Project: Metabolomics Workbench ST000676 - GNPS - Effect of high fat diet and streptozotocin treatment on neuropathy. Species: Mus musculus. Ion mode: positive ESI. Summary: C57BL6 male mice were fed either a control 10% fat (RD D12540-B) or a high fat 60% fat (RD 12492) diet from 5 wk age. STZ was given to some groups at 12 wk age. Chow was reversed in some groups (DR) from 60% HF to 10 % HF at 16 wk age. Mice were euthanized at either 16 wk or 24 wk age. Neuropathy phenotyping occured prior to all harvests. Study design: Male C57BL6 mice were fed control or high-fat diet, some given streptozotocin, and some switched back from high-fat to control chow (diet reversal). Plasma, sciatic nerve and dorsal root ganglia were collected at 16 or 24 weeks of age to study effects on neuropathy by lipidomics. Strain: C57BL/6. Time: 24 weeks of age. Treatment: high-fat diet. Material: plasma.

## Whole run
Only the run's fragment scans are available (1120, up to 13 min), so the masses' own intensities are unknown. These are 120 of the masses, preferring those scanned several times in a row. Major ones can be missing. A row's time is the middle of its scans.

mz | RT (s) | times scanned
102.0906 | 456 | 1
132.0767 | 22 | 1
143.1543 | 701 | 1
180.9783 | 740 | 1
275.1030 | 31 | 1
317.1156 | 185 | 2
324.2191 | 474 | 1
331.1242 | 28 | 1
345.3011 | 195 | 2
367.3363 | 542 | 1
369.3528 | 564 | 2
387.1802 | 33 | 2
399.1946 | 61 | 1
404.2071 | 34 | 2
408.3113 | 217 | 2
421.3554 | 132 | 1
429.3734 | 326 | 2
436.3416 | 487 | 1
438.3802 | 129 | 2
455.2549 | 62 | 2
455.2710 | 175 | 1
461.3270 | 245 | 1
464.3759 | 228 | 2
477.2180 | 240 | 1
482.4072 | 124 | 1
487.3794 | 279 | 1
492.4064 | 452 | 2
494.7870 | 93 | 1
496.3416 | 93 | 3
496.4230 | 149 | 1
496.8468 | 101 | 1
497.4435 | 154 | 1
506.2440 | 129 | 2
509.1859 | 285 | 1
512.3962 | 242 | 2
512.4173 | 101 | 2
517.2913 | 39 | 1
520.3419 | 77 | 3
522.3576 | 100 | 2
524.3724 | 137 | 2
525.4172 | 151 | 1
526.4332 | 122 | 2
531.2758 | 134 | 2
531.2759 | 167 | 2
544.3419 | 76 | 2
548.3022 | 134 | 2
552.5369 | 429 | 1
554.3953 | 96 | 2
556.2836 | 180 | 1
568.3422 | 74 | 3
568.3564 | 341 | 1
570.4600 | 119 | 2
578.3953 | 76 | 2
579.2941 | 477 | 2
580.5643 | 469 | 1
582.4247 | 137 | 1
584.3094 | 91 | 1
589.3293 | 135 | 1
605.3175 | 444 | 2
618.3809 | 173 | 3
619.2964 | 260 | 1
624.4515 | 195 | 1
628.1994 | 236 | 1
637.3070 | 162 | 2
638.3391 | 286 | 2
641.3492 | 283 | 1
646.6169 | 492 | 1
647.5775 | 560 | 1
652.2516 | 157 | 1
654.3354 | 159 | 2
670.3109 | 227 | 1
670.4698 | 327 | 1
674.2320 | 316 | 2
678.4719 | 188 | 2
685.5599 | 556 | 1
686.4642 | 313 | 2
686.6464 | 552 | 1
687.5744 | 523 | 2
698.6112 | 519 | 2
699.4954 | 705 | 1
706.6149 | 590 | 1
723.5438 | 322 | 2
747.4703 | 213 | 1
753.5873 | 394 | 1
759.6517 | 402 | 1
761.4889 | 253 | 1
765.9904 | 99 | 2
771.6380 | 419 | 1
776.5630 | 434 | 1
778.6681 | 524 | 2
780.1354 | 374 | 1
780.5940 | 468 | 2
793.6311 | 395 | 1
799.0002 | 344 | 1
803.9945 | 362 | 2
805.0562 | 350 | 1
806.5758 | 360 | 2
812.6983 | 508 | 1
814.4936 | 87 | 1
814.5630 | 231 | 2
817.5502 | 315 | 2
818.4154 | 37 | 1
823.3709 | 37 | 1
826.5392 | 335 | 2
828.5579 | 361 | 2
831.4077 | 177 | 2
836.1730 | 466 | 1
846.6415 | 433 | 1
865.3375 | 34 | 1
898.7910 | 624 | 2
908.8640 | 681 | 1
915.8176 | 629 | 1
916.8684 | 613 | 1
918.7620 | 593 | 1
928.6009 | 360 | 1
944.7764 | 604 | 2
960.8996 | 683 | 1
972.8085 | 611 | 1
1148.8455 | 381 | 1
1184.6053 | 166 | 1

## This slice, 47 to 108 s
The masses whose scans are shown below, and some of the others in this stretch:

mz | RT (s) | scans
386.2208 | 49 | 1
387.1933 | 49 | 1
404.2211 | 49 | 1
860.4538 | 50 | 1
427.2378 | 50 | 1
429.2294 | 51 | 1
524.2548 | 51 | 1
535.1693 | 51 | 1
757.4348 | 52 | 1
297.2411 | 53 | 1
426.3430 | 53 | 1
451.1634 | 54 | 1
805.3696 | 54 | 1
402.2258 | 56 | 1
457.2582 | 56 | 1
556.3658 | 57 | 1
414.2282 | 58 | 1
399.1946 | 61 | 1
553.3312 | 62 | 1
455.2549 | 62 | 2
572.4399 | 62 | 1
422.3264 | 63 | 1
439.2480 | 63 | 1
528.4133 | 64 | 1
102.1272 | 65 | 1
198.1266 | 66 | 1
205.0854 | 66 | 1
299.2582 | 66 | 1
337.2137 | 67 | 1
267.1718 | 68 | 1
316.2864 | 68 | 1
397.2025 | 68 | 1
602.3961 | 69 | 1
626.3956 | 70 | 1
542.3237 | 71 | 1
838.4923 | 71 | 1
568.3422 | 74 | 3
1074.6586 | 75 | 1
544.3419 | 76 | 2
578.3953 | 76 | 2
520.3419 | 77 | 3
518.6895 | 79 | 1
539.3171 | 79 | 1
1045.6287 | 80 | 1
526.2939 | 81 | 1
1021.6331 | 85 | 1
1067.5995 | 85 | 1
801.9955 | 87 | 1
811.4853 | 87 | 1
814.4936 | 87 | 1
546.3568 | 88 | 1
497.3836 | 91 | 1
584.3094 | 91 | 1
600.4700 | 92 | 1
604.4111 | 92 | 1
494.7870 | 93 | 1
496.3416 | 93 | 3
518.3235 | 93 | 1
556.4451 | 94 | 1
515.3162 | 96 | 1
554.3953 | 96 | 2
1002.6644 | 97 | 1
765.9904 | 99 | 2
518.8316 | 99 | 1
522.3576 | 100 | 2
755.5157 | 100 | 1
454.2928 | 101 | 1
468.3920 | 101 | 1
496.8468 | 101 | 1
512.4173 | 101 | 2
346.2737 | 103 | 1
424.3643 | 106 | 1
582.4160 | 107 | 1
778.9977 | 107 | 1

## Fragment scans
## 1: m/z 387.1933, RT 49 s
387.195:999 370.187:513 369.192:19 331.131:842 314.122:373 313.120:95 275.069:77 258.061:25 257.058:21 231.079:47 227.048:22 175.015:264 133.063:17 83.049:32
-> Tentatively C#CCCCCC(=O)NC(=O)CC(NC(=O)CCc1ccc(C)cc1)C(=O)O or a related isomer (C21H26N2O5, [M+H]+). A better scan would help confirm this.
Candidates for C21H26N2O5 [M+H]+, with the chance of each:
- C#CCCCCC(=O)NC(=O)CC(NC(=O)CCc1ccc(C)cc1)C(=O)O 34%
- something else 66%
Assigned peaks:
- m/z 275.069 C13H11N2O5+
- m/z 313.120 C17H17N2O4+ (loss of C4H10O)
- m/z 331.131 C17H19N2O5+ (loss of C4H8)
- m/z 387.195 precursor

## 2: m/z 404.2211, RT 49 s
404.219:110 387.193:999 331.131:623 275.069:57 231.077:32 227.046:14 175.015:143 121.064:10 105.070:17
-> Appears at about the same time as scan 1, and the two masses fit one molecule, C21H26N2O5, as [M+H]+ there and [M+NH4]+ here. From this scan alone: Likely metal adduct ion.

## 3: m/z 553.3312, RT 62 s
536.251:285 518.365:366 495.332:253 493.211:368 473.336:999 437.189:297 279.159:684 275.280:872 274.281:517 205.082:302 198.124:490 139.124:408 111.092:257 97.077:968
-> Low-mass fragments fit 139.124 C8H15N2+, 111.092 C6H11N2+, 97.077 C5H9N2+.

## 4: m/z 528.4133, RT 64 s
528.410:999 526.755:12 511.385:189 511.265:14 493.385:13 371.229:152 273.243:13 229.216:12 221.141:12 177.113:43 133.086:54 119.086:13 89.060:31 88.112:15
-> Tentatively CCCCCCCCCCOCCOCCOCCOCCOCCOCCOCCOCCO or a related isomer (C26H54O9, [M+NH4]+).
Assigned peaks:
- m/z 89.060 C4H9O2+
- m/z 119.086 C9H11+
- m/z 133.086 C6H13O3+
- m/z 177.113 C8H17O4+
- m/z 229.216 C14H29O2+
- m/z 273.243 C16H33O3+
- m/z 371.229 C16H35O9+
- m/z 511.385 C26H55O9+ (loss of NH3)
- m/z 528.410 precursor

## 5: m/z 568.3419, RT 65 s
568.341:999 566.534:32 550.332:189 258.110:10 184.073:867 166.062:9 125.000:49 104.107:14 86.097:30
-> Lipid LPC 22:6 (C30H50NO7P, [M+H]+), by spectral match.
Assigned peaks:
- m/z 86.097 C5H12N+
- m/z 104.107 C5H14NO+
- m/z 125.000 C2H6O4P+
- m/z 166.062 C5H13NO3P+
- m/z 184.073 C5H15NO4P+
- m/z 568.341 precursor

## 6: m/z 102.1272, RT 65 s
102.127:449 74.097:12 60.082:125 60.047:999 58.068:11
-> C6H16N+; most likely C6H15N as [M+H]+. No structure assigned.

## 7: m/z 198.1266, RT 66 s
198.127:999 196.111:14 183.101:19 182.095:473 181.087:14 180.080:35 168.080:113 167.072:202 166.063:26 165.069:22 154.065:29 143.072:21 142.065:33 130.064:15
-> C14H16N+; most likely C14H15N as [M+H]+. No structure assigned.
Assigned peaks:
- m/z 142.065 C10H8N+ (loss of C4H8)
- m/z 154.065 C11H8N+ (loss of C3H8)
- m/z 168.080 C12H10N+ (loss of C2H6)
- m/z 182.095 C13H12N+ (loss of CH4)
- m/z 198.127 precursor

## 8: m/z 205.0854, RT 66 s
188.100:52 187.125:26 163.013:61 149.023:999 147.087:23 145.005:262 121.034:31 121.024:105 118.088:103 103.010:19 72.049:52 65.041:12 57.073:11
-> Tentative composition C12H13O3+. A better scan would help confirm this.
Assigned peaks:
- m/z 149.023 C8H5O3+ (loss of C4H8)

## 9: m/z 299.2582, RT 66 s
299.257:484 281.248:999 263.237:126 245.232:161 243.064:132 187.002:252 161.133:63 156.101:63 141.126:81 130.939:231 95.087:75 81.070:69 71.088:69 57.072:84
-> C18H35O3+; most likely C18H34O3 as [M+H]+. No structure assigned. A better scan would help confirm this.
Candidates for C18H34O3 [M+H]+, with the chance of each:
- 10-Oxooctadecanoic acid, CCCCCCCCC(=O)CCCCCCCCC(=O)O 12%
- 12-Oxooctadecanoic acid, CCCCCCC(=O)CCCCCCCCCCC(=O)O 6%
- 4-Oxooctadecanoic acid, CCCCCCCCCCCCCCC(=O)CCC(=O)O 3%
- something else 79%
Assigned peaks:
- m/z 81.070 C6H9+
- m/z 95.087 C7H11+
- m/z 161.133 C12H17+
- m/z 263.237 C18H31O+ (loss of 2 H2O)
- m/z 281.248 C18H33O2+ (loss of H2O)
- m/z 299.257 precursor

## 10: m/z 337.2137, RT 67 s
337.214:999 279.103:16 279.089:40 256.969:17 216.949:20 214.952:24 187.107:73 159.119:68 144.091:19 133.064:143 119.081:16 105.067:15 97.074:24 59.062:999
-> Comes out with scan 9, and the two masses fit one molecule, C18H34O3, as [M+H]+ there and [M+K]+ here. From this scan alone: Low-mass fragments fit 59.062 C2H7N2+. Formula candidates: C18H29N2O4+, score 0.27.

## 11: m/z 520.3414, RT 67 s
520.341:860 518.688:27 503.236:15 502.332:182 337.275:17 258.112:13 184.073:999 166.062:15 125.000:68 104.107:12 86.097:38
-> Lipid LPC 18:2 (C26H50NO7P, [M+H]+), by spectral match. The chain is known only by its carbons and double bonds.
Assigned peaks:
- m/z 86.097 C5H12N+
- m/z 125.000 C2H6O4P+
- m/z 184.073 C5H15NO4P+
- m/z 502.332 C26H49NO6P+ (loss of H2O)
- m/z 520.341 precursor

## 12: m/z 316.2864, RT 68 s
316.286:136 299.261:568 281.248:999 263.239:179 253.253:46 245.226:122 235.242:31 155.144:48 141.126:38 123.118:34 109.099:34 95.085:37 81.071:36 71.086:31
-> Comes out with scan 9, and the two masses fit one molecule, C18H34O3, as [M+H]+ there and [M+NH4]+ here. That would make the ion C18H38NO3+.
Candidates for C18H34O3 [M+NH4]+, with the chance of each:
- 10-Oxooctadecanoic acid, CCCCCCCCC(=O)CCCCCCCCC(=O)O 19%
- FA 18:1+1O, CCCCCCCCC1OC1CCCCCCCC(=O)O 13%
- 9-Oxooctadecanoic acid, CCCCCCCCCC(=O)CCCCCCCC(=O)O 10%
- 8-oxo-octadecanoic acid, CCCCCCCCCCC(=O)CCCCCCC(=O)O 3%
- 12-Oxooctadecanoic acid, CCCCCCC(=O)CCCCCCCCCCC(=O)O 3%
- something else 52%
Assigned peaks:
- m/z 155.144 C10H19O+
- m/z 245.226 C18H29+
- m/z 253.253 C17H33O+ (loss of CH5NO2)
- m/z 263.239 C18H31O+ (loss of 2 H2O + NH3)
- m/z 281.248 C18H33O2+ (loss of H2O + NH3)
- m/z 299.261 C18H35O3+ (loss of NH3)
- m/z 316.286 precursor

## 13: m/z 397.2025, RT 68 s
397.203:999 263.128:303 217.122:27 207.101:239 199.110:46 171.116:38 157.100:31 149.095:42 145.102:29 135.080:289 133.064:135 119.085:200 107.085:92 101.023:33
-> Tentative composition C24H29O5+.
Candidates for C24H30O6 [M+H-H2O]+, with the chance of each:
- Dimethyldibenzylidene sorbitol, Cc1ccc(C2OC3COC(c4ccc(C)c(C)c4)OC3C(C(O)CO)O2)cc1C 10%
- Cc1cc(C)cc(C2OC3COC(c4cc(C)cc(C)c4)OC3C(C(O)CO)O2)c1 3%
- something else 87%
Assigned peaks:
- m/z 101.023 C4H5O3+
- m/z 107.085 C8H11+
- m/z 119.085 C9H11+
- m/z 133.064 C9H9O+
- m/z 135.080 C9H11O+
- m/z 145.102 C11H13+
- m/z 149.095 C10H13O+
- m/z 157.100 C12H13+
- m/z 171.116 C13H15+
- m/z 207.101 C12H15O3+
- m/z 217.122 C14H17O2+
- m/z 263.128 C15H19O4+
- m/z 397.203 precursor

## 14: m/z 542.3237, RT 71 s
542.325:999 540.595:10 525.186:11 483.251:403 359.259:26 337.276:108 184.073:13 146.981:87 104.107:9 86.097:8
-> C26H50NNaO7P+; most likely C26H50NO7P as [M+Na]+. No structure assigned.
Assigned peaks:
- m/z 146.981 C2H5NaO4P+
- m/z 483.251 C23H41NaO7P+ (loss of C3H9N)
- m/z 542.325 precursor

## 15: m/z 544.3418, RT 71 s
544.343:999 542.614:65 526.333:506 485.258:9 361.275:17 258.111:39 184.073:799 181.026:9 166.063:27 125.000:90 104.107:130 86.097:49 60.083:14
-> Fragments are those of a lysophosphatidylcholine. Mass fits LPC 20:4, C28H50NO7P, as [M+H]+.
Assigned peaks:
- m/z 86.097 C5H12N+
- m/z 104.107 C5H14NO+
- m/z 125.000 C2H6O4P+
- m/z 184.073 C5H15NO4P+
- m/z 526.333 C28H49NO6P+ (loss of H2O)
- m/z 544.343 precursor

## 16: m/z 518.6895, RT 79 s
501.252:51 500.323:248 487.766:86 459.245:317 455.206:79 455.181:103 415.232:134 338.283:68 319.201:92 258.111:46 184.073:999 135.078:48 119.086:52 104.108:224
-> Low-mass fragments fit 119.086 C9H11+, 104.108 C5H14NO+. Often a marker: 104.108 (choline); isomers are possible.

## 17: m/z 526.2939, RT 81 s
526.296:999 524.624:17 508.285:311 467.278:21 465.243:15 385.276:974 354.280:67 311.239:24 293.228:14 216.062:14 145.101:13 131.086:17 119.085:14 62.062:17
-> [M+H]+ of LPE 22:6, C27H44NO7P (rule-based lipid annotation). Double-bond position and branching are not determined.
Assigned peaks:
- m/z 385.276 C25H37O3+
- m/z 508.285 C27H43NO6P+ (loss of H2O)
- m/z 526.296 precursor

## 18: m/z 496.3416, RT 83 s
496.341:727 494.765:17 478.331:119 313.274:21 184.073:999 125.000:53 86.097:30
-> Composition C24H51NO7P+; not identified further.
Assigned peaks:
- m/z 125.000 C2H6O4P+
- m/z 184.073 C5H15NO4P+
- m/z 478.331 C24H49NO6P+ (loss of H2O)
- m/z 496.341 precursor

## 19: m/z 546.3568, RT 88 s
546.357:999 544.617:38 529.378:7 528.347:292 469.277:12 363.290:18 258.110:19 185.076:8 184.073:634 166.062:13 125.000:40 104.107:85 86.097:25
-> lysophosphatidylcholine; LPC 20:3; C28H52NO7P; [M+H]+.
Assigned peaks:
- m/z 104.107 C5H14NO+
- m/z 125.000 C2H6O4P+
- m/z 184.073 C5H15NO4P+
- m/z 528.347 C28H51NO6P+ (loss of H2O)
- m/z 546.357 precursor

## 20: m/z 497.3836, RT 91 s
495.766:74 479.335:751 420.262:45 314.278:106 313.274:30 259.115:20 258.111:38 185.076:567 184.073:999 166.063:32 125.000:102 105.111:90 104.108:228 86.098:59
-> Low-mass fragments fit 104.108 C5H14NO+, 86.098 C5H12N+. Often a marker: 104.108 (choline); isomers are possible.

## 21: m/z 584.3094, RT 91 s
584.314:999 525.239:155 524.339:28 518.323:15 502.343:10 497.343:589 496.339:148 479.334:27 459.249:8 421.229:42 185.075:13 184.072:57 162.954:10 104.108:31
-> Elutes with scan 19, and the two masses fit one molecule, C28H52NO7P, as [M+H]+ there and [M+K]+ here. Tentatively the lipid LPC 20:3 (C28H52NO7P, [M+K]+). Another ion of the same compound would help confirm this.
Assigned peaks:
- m/z 104.108 C5H14NO+
- m/z 421.229 C22H39KO3P+
- m/z 525.239 C25H43KO7P+ (loss of C3H9N)
- m/z 584.314 precursor

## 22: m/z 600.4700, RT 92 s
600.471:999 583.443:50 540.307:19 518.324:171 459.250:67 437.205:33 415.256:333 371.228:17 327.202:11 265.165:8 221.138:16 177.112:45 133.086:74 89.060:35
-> Tentatively Polidocanol, CCCCCCCCCCCCOCCOCCOCCOCCOCCOCCOCCOCCOCCO or a related isomer (C30H62O10, [M+NH4]+). Class: Organooxygen compounds.
Assigned peaks:
- m/z 89.060 C4H9O2+
- m/z 133.086 C6H13O3+
- m/z 177.112 C8H17O4+
- m/z 221.138 C10H21O5+
- m/z 371.228 C16H35O9+
- m/z 415.256 C18H39O10+
- m/z 583.443 C30H63O10+ (loss of NH3)
- m/z 600.471 precursor

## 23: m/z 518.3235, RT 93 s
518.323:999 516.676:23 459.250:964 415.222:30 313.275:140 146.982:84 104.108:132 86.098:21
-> C24H50NO7P, seen as [M+Na]+: LPC 16:0. The spectrum gives chain length, not branching or attachment site.
Assigned peaks:
- m/z 104.108 C5H14NO+
- m/z 146.982 C2H5NaO4P+
- m/z 313.275 C19H37O3+
- m/z 459.250 C21H41NaO7P+ (loss of C3H9N)
- m/z 518.323 precursor

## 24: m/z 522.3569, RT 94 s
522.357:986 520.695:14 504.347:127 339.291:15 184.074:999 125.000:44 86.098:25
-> Composition C26H53NO7P+; not identified further. Class: Glycerophospholipids.
Assigned peaks:
- m/z 125.000 C2H6O4P+
- m/z 184.074 C5H15NO4P+
- m/z 504.347 C26H51NO6P+ (loss of H2O)
- m/z 522.357 precursor

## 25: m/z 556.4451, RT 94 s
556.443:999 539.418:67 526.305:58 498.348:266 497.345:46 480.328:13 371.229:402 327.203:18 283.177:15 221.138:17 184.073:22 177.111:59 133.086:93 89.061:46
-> Tentatively Octaethylene glycol monododecyl ether, CCCCCCCCCCCCOCCOCCOCCOCCOCCOCCOCCOCCO or a related isomer (C28H58O9, [M+NH4]+). Class: Organooxygen compounds.
Assigned peaks:
- m/z 89.061 C4H9O2+
- m/z 133.086 C6H13O3+
- m/z 177.111 C8H17O4+
- m/z 221.138 C10H21O5+
- m/z 327.203 C14H31O8+
- m/z 371.229 C16H35O9+
- m/z 539.418 C28H59O9+ (loss of NH3)
- m/z 556.443 precursor

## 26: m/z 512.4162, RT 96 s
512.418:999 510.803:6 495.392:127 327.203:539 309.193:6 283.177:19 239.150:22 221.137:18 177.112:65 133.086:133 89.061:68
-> C26H58NO8+; most likely C26H54O8 as [M+NH4]+. No structure assigned.
Candidates for C26H54O8 [M+NH4]+, with the chance of each:
- Dodecylheptaglycol, CCCCCCCCCCCCOCCOCCOCCOCCOCCOCCOCCO 18%
- CCCCCCCCCCC(C)OCCOCCOCCOCCOCCOCCOCCO (in silico) 7%
- CCCCCCCC(CCCC)OCCOCCOCCOCCOCCOCCOCCO 6%
- something else 69%
Assigned peaks:
- m/z 89.061 C4H9O2+
- m/z 133.086 C6H13O3+
- m/z 177.112 C8H17O4+
- m/z 239.150 C10H23O6+
- m/z 327.203 C14H31O8+
- m/z 495.392 C26H55O8+ (loss of NH3)
- m/z 512.418 precursor

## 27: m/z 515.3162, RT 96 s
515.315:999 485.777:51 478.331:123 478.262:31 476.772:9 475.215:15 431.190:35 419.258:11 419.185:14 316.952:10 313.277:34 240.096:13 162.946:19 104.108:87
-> Low-mass fragments fit 104.108 C5H14NO+. Often a marker: 104.108 (choline); isomers are possible.

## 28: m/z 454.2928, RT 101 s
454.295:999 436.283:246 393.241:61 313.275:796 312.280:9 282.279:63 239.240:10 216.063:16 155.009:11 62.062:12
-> lysophosphatidylethanolamine; LPE 16:0; C21H44NO7P; [M+H]+. The spectrum gives chain length, not branching or attachment site.
Assigned peaks:
- m/z 282.279 C18H36NO+
- m/z 313.275 C19H37O3+
- m/z 393.241 C19H38O6P+ (loss of C2H7NO)
- m/z 436.283 C21H43NO6P+ (loss of H2O)
- m/z 454.295 precursor

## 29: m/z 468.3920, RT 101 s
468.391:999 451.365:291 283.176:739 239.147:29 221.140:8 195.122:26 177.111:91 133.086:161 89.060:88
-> C24H54NO7+; most likely C24H50O7 as [M+NH4]+. No structure assigned. Class: Organooxygen compounds.
Candidates for C24H50O7 [M+NH4]+, with the chance of each:
- Hexaethylene glycol monododecyl ether, CCCCCCCCCCCCOCCOCCOCCOCCOCCOCCO 45%
- CCCCCCCCCCC(C)OCCOCCOCCOCCOCCOCCO (in silico) 4%
- CCCCCCCC(CCCC)OCCOCCOCCOCCOCCOCCO 3%
- something else 48%
Assigned peaks:
- m/z 283.176 C12H27O7+
- m/z 451.365 C24H51O7+ (loss of NH3)
- m/z 468.391 precursor

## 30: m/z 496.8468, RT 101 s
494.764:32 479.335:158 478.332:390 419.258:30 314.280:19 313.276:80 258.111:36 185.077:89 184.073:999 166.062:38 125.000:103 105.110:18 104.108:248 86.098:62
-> Low-mass fragments fit 104.108 C5H14NO+, 86.098 C5H12N+. Often a marker: 104.108 (choline); isomers are possible.

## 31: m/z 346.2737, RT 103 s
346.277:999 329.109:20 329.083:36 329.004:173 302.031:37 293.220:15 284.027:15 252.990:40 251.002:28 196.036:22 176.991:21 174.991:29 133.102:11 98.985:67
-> Tentative composition C22H36NO2+. A better scan would help confirm this.

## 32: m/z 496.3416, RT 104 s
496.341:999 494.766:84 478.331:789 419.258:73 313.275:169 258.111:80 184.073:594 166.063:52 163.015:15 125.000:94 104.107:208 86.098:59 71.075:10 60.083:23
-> Comes out with scan 23, and together they fit one molecule, C24H50NO7P, as [M+Na]+ there and [M+H]+ here. lysophosphatidylcholine; LPC 16:0; C24H50NO7P; [M+H]+. Branching and the place of the chain on the backbone are not determined.
Assigned peaks:
- m/z 86.098 C5H12N+
- m/z 104.107 C5H14NO+
- m/z 125.000 C2H6O4P+
- m/z 166.063 C5H13NO3P+
- m/z 184.073 C5H15NO4P+
- m/z 313.275 C19H37O3+
- m/z 419.258 C21H40O6P+
- m/z 478.331 C24H49NO6P+ (loss of H2O)
- m/z 496.341 precursor

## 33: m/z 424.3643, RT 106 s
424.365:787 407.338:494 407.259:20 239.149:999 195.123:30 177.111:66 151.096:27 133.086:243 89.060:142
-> [M+NH4]+ of C22H46O6; probably Laureth-5, CCCCCCCCCCCCOCCOCCOCCOCCOCCO or a near isomer. Class: Organooxygen compounds.
Assigned peaks:
- m/z 239.149 C10H23O6+
- m/z 407.338 C22H47O6+ (loss of NH3)
- m/z 424.365 precursor

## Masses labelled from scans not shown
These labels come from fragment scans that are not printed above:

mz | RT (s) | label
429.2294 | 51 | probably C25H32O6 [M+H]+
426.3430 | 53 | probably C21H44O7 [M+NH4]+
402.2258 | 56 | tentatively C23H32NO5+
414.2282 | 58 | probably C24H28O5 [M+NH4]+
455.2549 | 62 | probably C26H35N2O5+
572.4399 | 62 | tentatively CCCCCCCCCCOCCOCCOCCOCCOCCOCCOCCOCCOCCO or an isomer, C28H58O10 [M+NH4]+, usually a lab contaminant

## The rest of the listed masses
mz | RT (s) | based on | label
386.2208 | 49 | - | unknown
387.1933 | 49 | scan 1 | tentatively C#CCCCCC(=O)NC(=O)CC(NC(=O)CCc1ccc(C)cc1)C(=O)O or an isomer, C21H26N2O5 [M+H]+
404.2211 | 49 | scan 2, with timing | probably [M+NH4]+ of the molecule that gives 387.1933 (C21H26N2O5)
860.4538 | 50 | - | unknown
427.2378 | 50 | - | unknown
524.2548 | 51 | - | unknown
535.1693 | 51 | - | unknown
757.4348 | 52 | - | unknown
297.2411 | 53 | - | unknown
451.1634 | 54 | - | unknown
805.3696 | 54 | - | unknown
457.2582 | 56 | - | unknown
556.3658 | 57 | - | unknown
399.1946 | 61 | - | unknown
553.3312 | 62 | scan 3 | unknown
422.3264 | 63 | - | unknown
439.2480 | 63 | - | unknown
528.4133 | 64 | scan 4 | tentatively CCCCCCCCCCOCCOCCOCCOCCOCCOCCOCCOCCO or an isomer, C26H54O9 [M+NH4]+, usually a lab contaminant
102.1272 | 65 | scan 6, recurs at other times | probably C6H15N [M+H]+ (perhaps background, or a peak's tail)
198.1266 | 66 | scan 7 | probably C14H15N [M+H]+
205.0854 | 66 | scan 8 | tentatively C12H13O3+
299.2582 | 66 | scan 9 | probably C18H34O3 [M+H]+
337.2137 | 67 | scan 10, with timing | probably [M+K]+ of the molecule that gives 299.2582 (C18H34O3)
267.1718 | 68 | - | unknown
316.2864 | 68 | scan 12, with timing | probably [M+NH4]+ of the molecule that gives 299.2582 (C18H34O3)
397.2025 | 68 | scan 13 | tentatively C24H29O5+
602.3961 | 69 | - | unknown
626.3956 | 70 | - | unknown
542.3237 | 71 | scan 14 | probably C26H50NO7P [M+Na]+
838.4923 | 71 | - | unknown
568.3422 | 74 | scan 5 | putatively LPC 22:6, C30H50NO7P [M+H]+
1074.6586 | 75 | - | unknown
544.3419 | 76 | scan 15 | LPC 20:4, C28H50NO7P [M+H]+
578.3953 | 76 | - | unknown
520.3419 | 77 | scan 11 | putatively LPC 18:2, C26H50NO7P [M+H]+
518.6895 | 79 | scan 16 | unknown
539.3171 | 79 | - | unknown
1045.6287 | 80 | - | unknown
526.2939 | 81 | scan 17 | LPE 22:6, C27H44NO7P [M+H]+
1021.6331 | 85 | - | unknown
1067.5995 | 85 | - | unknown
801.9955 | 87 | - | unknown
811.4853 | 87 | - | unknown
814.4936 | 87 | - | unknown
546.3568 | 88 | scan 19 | LPC 20:3, C28H52NO7P [M+H]+
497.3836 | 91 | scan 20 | unknown
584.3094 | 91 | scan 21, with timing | probably [M+K]+ of the molecule that gives 546.3568 (LPC 20:3)
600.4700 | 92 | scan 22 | tentatively Polidocanol or an isomer, C30H62O10 [M+NH4]+, usually a lab contaminant
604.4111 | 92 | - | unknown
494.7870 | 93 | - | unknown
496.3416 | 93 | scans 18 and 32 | LPC 16:0, C24H50NO7P [M+H]+
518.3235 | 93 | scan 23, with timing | probably [M+Na]+ of the molecule that gives 496.3416 (LPC 16:0)
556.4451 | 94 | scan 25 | tentatively Octaethylene glycol monododecyl ether or an isomer, C28H58O9 [M+NH4]+, usually a lab contaminant
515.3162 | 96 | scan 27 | unknown
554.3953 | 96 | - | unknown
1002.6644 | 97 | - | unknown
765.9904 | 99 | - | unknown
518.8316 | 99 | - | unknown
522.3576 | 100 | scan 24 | C26H53NO7P+
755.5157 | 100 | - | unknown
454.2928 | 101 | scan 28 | LPE 16:0, C21H44NO7P [M+H]+
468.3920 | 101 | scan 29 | probably C24H50O7 [M+NH4]+, in a PEG-type series, so probably a contaminant
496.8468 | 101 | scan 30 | unknown
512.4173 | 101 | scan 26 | probably C26H54O8 [M+NH4]+, in a PEG-type series, so probably a contaminant
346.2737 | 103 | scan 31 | tentatively C22H36NO2+
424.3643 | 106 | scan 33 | likely Laureth-5 or an isomer, C22H46O6 [M+NH4]+, usually a lab contaminant
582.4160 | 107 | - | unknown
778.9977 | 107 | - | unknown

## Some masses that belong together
- At 49 s, 2 masses probably come from one molecule, tentatively C#CCCCCC(=O)NC(=O)CC(NC(=O)CCc1ccc(C)cc1)C(=O)O or an isomer (C21H26N2O5): 387.1933 [M+H]+ and 404.2211 [M+NH4]+.
- At 66 s, 3 masses probably come from one molecule, C18H34O3: 299.2582 [M+H]+, 316.2864 [M+NH4]+ and 337.2137 [M+K]+.
- At 88 s, 2 masses probably come from one molecule, LPC 20:3 (C28H52NO7P): 546.3568 [M+H]+ and 584.3094 [M+K]+.
- At 93 s, 2 masses probably come from one molecule, LPC 16:0 (C24H50NO7P): 496.3416 [M+H]+ and 518.3235 [M+Na]+.